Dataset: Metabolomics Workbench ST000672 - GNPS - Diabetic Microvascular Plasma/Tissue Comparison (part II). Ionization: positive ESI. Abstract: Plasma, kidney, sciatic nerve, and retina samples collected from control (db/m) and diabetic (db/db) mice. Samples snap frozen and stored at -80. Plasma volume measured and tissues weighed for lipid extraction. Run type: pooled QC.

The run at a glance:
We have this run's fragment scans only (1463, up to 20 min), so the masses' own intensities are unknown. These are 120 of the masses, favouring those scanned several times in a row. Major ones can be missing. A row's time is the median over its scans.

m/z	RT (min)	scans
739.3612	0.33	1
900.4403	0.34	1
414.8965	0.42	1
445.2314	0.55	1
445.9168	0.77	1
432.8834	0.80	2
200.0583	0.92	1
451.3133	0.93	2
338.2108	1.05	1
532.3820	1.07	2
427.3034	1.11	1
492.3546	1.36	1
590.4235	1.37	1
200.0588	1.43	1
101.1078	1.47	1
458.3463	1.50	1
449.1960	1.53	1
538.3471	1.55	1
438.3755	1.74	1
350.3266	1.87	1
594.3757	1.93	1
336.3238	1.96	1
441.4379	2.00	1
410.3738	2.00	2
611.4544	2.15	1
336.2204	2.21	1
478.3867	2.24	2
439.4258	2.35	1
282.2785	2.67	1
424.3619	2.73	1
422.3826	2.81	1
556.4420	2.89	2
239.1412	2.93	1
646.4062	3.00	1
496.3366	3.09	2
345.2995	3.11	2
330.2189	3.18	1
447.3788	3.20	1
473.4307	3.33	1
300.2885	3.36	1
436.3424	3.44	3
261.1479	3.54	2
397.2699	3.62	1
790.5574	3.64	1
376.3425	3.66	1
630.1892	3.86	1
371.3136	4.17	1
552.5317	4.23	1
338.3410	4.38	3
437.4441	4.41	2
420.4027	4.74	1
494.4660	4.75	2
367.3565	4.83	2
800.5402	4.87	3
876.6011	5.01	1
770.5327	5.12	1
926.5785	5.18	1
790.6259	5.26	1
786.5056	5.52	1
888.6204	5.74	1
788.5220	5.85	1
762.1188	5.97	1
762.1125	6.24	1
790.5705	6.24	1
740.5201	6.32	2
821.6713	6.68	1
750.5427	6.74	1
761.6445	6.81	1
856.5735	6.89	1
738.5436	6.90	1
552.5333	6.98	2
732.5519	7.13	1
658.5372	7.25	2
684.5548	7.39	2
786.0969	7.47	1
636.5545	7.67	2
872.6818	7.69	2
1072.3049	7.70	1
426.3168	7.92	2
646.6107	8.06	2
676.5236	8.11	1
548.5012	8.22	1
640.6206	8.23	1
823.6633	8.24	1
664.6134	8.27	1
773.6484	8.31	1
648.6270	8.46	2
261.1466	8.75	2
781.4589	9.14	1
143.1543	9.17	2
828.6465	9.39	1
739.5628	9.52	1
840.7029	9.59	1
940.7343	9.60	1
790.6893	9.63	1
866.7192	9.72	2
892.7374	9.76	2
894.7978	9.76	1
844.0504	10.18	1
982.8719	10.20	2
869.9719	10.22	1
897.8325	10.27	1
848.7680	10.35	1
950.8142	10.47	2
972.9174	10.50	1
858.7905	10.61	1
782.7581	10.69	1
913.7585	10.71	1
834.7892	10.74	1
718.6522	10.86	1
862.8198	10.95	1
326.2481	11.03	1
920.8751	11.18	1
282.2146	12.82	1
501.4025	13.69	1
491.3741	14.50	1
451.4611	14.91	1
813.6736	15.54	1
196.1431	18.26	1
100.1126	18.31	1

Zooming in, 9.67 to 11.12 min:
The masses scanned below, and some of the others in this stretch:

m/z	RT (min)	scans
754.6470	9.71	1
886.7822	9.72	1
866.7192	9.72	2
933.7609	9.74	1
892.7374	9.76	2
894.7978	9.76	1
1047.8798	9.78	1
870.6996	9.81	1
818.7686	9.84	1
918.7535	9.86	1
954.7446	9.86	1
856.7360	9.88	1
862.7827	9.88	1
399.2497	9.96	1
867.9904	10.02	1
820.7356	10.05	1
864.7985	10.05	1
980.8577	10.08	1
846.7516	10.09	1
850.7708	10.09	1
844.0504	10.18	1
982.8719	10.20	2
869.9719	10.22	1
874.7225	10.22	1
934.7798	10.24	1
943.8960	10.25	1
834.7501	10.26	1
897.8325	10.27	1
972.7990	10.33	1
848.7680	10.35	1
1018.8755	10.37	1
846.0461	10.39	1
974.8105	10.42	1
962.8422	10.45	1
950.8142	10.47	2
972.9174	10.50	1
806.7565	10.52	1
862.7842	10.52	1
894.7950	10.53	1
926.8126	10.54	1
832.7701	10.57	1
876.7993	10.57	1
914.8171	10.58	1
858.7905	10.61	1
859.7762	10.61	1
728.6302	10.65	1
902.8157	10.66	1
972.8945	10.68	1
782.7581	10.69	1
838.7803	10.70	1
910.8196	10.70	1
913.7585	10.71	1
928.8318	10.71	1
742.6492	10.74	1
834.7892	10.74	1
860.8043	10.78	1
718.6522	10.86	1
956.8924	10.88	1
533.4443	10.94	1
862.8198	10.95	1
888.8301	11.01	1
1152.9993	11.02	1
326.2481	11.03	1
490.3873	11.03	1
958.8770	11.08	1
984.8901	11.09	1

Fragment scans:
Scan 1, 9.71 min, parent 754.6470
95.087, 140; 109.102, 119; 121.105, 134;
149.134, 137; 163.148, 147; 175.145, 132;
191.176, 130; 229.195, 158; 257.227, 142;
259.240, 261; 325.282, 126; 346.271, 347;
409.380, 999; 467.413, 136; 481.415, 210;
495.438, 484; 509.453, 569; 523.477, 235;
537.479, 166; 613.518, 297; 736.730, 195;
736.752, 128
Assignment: Low-mass fragments fit 163.148 C12H19+, 109.102 C8H13+. No confident formula. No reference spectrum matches.

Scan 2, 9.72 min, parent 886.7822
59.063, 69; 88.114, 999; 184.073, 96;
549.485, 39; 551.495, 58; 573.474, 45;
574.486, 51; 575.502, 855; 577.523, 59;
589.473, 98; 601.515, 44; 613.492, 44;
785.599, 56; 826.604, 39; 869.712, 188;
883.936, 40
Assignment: Assigned ions: 575.502 C37H67O4+, 574.486 C36H64NO4+. The ion is C56H104NO6+.

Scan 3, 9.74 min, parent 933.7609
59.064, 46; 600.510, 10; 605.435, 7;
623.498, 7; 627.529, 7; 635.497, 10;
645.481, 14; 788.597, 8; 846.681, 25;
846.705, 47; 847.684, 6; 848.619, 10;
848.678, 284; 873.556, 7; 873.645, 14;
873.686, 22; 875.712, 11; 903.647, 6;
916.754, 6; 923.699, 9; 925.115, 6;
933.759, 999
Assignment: Tentative composition C59H101N2O6+. Another ion of the same compound would help confirm this.

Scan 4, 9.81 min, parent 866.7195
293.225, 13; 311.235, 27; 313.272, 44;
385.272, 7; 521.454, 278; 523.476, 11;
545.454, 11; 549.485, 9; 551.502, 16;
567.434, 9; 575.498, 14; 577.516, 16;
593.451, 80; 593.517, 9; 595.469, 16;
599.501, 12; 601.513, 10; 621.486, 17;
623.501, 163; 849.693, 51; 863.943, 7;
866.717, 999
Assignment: Assigned product ions: 849.693 C55H93O6+, 623.501 C41H67O4+, 521.454 C33H61O4+, 313.272 C19H37O3+. [M+NH4]+ of TG 52:7, C55H92O6 (rule-based lipid annotation). Sum composition; the individual chains are not resolved.

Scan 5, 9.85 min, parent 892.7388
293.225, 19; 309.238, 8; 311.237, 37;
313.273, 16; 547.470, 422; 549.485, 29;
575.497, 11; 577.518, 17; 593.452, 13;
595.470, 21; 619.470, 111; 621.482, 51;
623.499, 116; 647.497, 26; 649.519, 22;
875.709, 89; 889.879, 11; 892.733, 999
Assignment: Fragment formulas: 875.709 C57H95O6+, 619.470 C41H63O4+, 547.470 C35H63O4+. Level 3: TG 54:8 | C57H94O6 | [M+NH4]+. Sum composition; the individual chains are not resolved.

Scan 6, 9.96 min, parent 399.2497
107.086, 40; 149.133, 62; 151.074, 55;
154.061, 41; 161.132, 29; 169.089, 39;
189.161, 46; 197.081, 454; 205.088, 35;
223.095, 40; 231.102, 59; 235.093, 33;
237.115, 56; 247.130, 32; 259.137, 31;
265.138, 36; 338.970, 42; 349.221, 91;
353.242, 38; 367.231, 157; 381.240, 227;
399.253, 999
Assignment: Neutral losses: H2O to 381.240. Low-mass fragments fit 161.132 C12H17+, 154.061 C6H8N3O2+, 149.133 C11H17+, 107.086 C8H11+. No confident formula. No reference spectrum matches.

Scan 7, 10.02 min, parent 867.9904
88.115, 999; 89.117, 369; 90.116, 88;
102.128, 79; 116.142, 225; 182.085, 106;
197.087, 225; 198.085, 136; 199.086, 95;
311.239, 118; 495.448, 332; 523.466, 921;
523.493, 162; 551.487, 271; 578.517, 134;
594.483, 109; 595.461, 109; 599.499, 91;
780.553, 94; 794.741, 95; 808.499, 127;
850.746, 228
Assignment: Low-mass fragments fit 116.142 C7H18N+, 102.128 C6H16N+. No confident formula. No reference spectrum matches.

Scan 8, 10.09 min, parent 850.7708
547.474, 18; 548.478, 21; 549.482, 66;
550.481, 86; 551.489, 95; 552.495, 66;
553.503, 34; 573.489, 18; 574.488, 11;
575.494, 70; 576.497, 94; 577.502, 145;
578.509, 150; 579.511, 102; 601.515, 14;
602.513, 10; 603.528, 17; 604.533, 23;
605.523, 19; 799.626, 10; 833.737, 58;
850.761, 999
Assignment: Tentative composition C53H102NO6+. What was isolated is the M+2 isotope of that ion.

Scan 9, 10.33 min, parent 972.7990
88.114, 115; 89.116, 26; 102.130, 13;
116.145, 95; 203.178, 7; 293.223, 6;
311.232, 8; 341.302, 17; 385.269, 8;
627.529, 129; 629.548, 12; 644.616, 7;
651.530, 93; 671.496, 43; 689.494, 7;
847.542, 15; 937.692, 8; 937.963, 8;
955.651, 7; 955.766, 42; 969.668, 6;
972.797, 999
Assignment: Tentative composition C63H106NO6+. This scan alone may not settle the call.

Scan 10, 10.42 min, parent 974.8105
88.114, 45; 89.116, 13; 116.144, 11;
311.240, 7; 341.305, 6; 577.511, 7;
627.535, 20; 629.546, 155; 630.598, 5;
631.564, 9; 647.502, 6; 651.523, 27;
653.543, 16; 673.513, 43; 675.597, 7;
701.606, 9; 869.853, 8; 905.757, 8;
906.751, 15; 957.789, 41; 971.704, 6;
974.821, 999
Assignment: Neutral losses: NH3 to 957.789. Tentative composition C63H108NO6+. This scan alone may not settle the call.

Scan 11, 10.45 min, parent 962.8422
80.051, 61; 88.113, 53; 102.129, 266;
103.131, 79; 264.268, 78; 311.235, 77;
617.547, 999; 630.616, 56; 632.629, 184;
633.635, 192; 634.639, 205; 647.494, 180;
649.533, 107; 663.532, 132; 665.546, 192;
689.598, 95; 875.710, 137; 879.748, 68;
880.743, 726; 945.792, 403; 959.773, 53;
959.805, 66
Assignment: Low-mass fragments fit 102.129 C6H16N+, 88.113 C5H14N+. No confident formula. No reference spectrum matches.

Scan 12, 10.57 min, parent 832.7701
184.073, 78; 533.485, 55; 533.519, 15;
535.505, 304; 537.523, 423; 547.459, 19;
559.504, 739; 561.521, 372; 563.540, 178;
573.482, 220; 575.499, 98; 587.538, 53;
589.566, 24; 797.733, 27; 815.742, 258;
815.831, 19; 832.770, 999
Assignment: The ion is C53H102NO5+. This scan alone may not settle the call.

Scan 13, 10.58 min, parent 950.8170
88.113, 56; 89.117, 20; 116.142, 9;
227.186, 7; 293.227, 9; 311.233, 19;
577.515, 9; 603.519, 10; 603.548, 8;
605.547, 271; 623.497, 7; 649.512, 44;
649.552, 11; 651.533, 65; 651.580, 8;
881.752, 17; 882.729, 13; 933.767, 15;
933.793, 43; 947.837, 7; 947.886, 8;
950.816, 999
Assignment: Assigned product ions: 933.793 C61H105O6+, 651.533 C43H71O4+, 605.547 C39H73O4+. Ion C61H108NO6+, likely [M+NH4]+ of C61H104O6; structure open.

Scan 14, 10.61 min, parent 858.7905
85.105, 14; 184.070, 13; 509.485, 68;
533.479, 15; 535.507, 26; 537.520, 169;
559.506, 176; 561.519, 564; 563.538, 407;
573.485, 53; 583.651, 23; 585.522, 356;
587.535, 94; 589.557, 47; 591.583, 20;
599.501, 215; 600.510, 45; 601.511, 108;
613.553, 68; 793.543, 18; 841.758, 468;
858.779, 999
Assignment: Tentative composition C55H104NO5+. This scan alone may not settle the call.

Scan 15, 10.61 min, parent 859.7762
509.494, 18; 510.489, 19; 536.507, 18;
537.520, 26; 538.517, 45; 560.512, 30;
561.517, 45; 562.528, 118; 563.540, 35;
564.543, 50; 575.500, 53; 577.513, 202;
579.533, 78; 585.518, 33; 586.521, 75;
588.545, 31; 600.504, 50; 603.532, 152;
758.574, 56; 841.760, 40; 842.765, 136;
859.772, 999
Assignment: The ion is C55H103O6+. This scan alone may not settle the call.

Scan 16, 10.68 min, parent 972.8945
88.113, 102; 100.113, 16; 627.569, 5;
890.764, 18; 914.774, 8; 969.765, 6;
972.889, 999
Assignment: Tentative composition C62H118NO6+.

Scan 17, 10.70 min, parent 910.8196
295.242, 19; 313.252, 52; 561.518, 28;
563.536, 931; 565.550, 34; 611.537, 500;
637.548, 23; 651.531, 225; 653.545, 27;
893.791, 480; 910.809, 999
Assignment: The ion is C59H108NO5+. Another ion of the same compound would help confirm this.

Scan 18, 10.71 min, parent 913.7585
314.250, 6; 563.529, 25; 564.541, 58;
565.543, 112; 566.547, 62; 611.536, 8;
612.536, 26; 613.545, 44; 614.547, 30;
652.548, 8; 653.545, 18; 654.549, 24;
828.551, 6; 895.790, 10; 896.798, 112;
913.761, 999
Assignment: Tentative composition C59H102NaO5+. Another ion of the same compound would help confirm this.

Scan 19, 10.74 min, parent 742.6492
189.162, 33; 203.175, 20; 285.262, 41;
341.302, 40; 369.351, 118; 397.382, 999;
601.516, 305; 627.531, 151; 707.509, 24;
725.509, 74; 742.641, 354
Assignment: Tentatively SE 29:1/22:6, CCC=CCC=CCC=CCC=CCC=CCC=CCCC(=O)OC1CCC2(C)C(=CCC3C2CCC2(C)C(C(C)CCC(CC)C(C)C)CCC32)C1 or a related isomer (C51H80O2, [M+NH4]+). This scan alone may not settle the call.

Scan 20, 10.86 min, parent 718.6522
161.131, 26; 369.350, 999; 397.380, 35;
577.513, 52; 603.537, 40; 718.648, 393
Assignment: A weak lead: CE 22:4, C49H80O2, [M+NH4]+.

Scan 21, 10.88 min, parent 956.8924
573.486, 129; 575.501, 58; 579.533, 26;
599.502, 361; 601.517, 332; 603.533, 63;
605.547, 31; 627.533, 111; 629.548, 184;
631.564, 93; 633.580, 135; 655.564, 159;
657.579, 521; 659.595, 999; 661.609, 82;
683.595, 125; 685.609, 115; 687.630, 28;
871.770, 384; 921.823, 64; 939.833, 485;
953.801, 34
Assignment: Assigned product ions: 659.595 C43H79O4+, 657.579 C43H77O4+, 601.517 C39H69O4+. Tentative composition C62H118NO5+.

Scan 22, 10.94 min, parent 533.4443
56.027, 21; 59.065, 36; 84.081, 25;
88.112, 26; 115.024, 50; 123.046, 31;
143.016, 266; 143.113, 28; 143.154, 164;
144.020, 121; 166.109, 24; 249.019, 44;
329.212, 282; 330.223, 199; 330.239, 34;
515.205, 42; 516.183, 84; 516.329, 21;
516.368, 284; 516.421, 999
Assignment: Neutral losses: NH3 to 516.421. Ranked ion formulas (unconfirmed): C36H57N2O+ 0.62. If right, neutral C36H56N2O, [M+H]+. Assuming C36H57N2O+: peaks explained: 516.421 C36H54NO+, 143.154 C8H19N2+. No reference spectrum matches.

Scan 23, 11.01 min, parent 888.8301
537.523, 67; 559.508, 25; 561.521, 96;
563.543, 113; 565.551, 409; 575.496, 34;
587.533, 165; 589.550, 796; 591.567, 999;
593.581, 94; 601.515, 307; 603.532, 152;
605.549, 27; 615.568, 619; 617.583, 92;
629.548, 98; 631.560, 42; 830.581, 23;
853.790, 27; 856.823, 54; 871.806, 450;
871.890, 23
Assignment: Neutral losses: NH3 to 871.806. Tentative composition C57H110NO5+. This scan alone may not settle the call.

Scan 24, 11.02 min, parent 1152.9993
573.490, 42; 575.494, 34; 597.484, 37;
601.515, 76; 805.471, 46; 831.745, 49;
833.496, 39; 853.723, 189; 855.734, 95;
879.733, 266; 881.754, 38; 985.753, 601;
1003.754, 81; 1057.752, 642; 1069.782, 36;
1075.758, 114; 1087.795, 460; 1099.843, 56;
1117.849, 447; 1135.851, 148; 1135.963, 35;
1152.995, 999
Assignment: Tentative composition C73H134NO8+. This scan alone may not settle the call.

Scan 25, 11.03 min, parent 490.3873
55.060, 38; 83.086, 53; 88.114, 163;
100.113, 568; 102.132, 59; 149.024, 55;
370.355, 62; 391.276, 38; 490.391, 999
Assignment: Tentative composition C30H52NO4+. This scan alone may not settle the call.

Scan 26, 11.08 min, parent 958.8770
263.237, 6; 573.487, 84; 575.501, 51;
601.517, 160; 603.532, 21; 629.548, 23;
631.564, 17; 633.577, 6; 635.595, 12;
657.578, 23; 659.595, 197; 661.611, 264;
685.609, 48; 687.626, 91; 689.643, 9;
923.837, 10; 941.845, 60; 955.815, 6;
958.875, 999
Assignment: Assigned ions: 661.611 C43H81O4+, 659.595 C43H79O4+, 601.517 C39H69O4+. The ion is C61H116NO6+. Likely class: Glycerolipids.

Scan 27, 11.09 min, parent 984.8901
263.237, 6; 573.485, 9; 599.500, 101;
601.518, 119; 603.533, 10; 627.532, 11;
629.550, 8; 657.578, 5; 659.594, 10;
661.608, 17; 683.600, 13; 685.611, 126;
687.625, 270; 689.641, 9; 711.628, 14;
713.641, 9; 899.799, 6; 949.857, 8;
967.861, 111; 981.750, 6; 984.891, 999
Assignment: Fragments: 687.625 C45H83O4+, 685.611 C45H81O4+. The ion is C63H118NO6+.

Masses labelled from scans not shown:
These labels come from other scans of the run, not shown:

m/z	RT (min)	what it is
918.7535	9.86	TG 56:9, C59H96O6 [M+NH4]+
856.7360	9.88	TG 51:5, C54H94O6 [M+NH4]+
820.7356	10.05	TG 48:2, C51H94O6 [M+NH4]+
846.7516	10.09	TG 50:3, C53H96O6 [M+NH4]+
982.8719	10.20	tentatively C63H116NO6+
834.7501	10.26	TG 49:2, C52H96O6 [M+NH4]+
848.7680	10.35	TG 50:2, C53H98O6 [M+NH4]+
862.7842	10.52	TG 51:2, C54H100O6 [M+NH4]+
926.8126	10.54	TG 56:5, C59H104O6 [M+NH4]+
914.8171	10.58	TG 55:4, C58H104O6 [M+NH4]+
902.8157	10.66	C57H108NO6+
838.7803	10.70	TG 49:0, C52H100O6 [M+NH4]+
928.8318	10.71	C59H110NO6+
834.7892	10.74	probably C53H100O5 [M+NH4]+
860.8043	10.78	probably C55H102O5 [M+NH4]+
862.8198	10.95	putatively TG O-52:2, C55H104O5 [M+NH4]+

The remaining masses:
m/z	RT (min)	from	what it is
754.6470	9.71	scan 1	unlabelled
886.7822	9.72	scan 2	probably C56H104NO6+
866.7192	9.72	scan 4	TG 52:7, C55H92O6 [M+NH4]+
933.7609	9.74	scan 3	tentatively C59H101N2O6+
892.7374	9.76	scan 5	TG 54:8, C57H94O6 [M+NH4]+
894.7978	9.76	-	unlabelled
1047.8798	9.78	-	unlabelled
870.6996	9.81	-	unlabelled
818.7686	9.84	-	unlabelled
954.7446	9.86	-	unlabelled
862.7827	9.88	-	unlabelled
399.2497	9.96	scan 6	unlabelled
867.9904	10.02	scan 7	unlabelled
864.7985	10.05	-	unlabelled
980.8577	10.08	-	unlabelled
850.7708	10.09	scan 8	perhaps an isotope peak of C53H102NO6+
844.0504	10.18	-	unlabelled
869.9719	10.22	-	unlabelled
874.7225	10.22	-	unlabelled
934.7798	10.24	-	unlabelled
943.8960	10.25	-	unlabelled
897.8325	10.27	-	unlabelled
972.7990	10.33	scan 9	tentatively C63H106NO6+
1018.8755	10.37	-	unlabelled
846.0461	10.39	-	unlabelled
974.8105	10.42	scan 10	tentatively C63H108NO6+
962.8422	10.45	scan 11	unlabelled
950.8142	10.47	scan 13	probably C61H104O6 [M+NH4]+
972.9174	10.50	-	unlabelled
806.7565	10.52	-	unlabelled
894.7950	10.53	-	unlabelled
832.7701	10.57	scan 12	probably C53H102NO5+
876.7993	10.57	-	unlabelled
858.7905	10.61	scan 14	tentatively C55H104NO5+
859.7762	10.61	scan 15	probably C55H103O6+
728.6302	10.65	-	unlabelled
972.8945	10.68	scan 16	tentatively C62H118NO6+
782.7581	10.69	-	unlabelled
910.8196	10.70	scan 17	probably C59H108NO5+
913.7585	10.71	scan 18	tentatively C59H102NaO5+
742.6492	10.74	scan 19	tentatively SE 29:1/22:6 or an isomer, C51H80O2 [M+NH4]+
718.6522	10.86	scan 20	tentatively CE 22:4, C49H80O2 [M+NH4]+
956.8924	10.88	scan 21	tentatively C62H118NO5+
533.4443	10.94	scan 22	unlabelled
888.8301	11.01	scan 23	tentatively C57H110NO5+
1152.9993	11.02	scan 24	tentatively C73H134NO8+
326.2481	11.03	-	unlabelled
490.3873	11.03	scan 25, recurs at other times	tentatively C30H52NO4+ (perhaps background, or a peak's tail)
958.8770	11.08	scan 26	C61H116NO6+
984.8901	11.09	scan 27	C63H118NO6+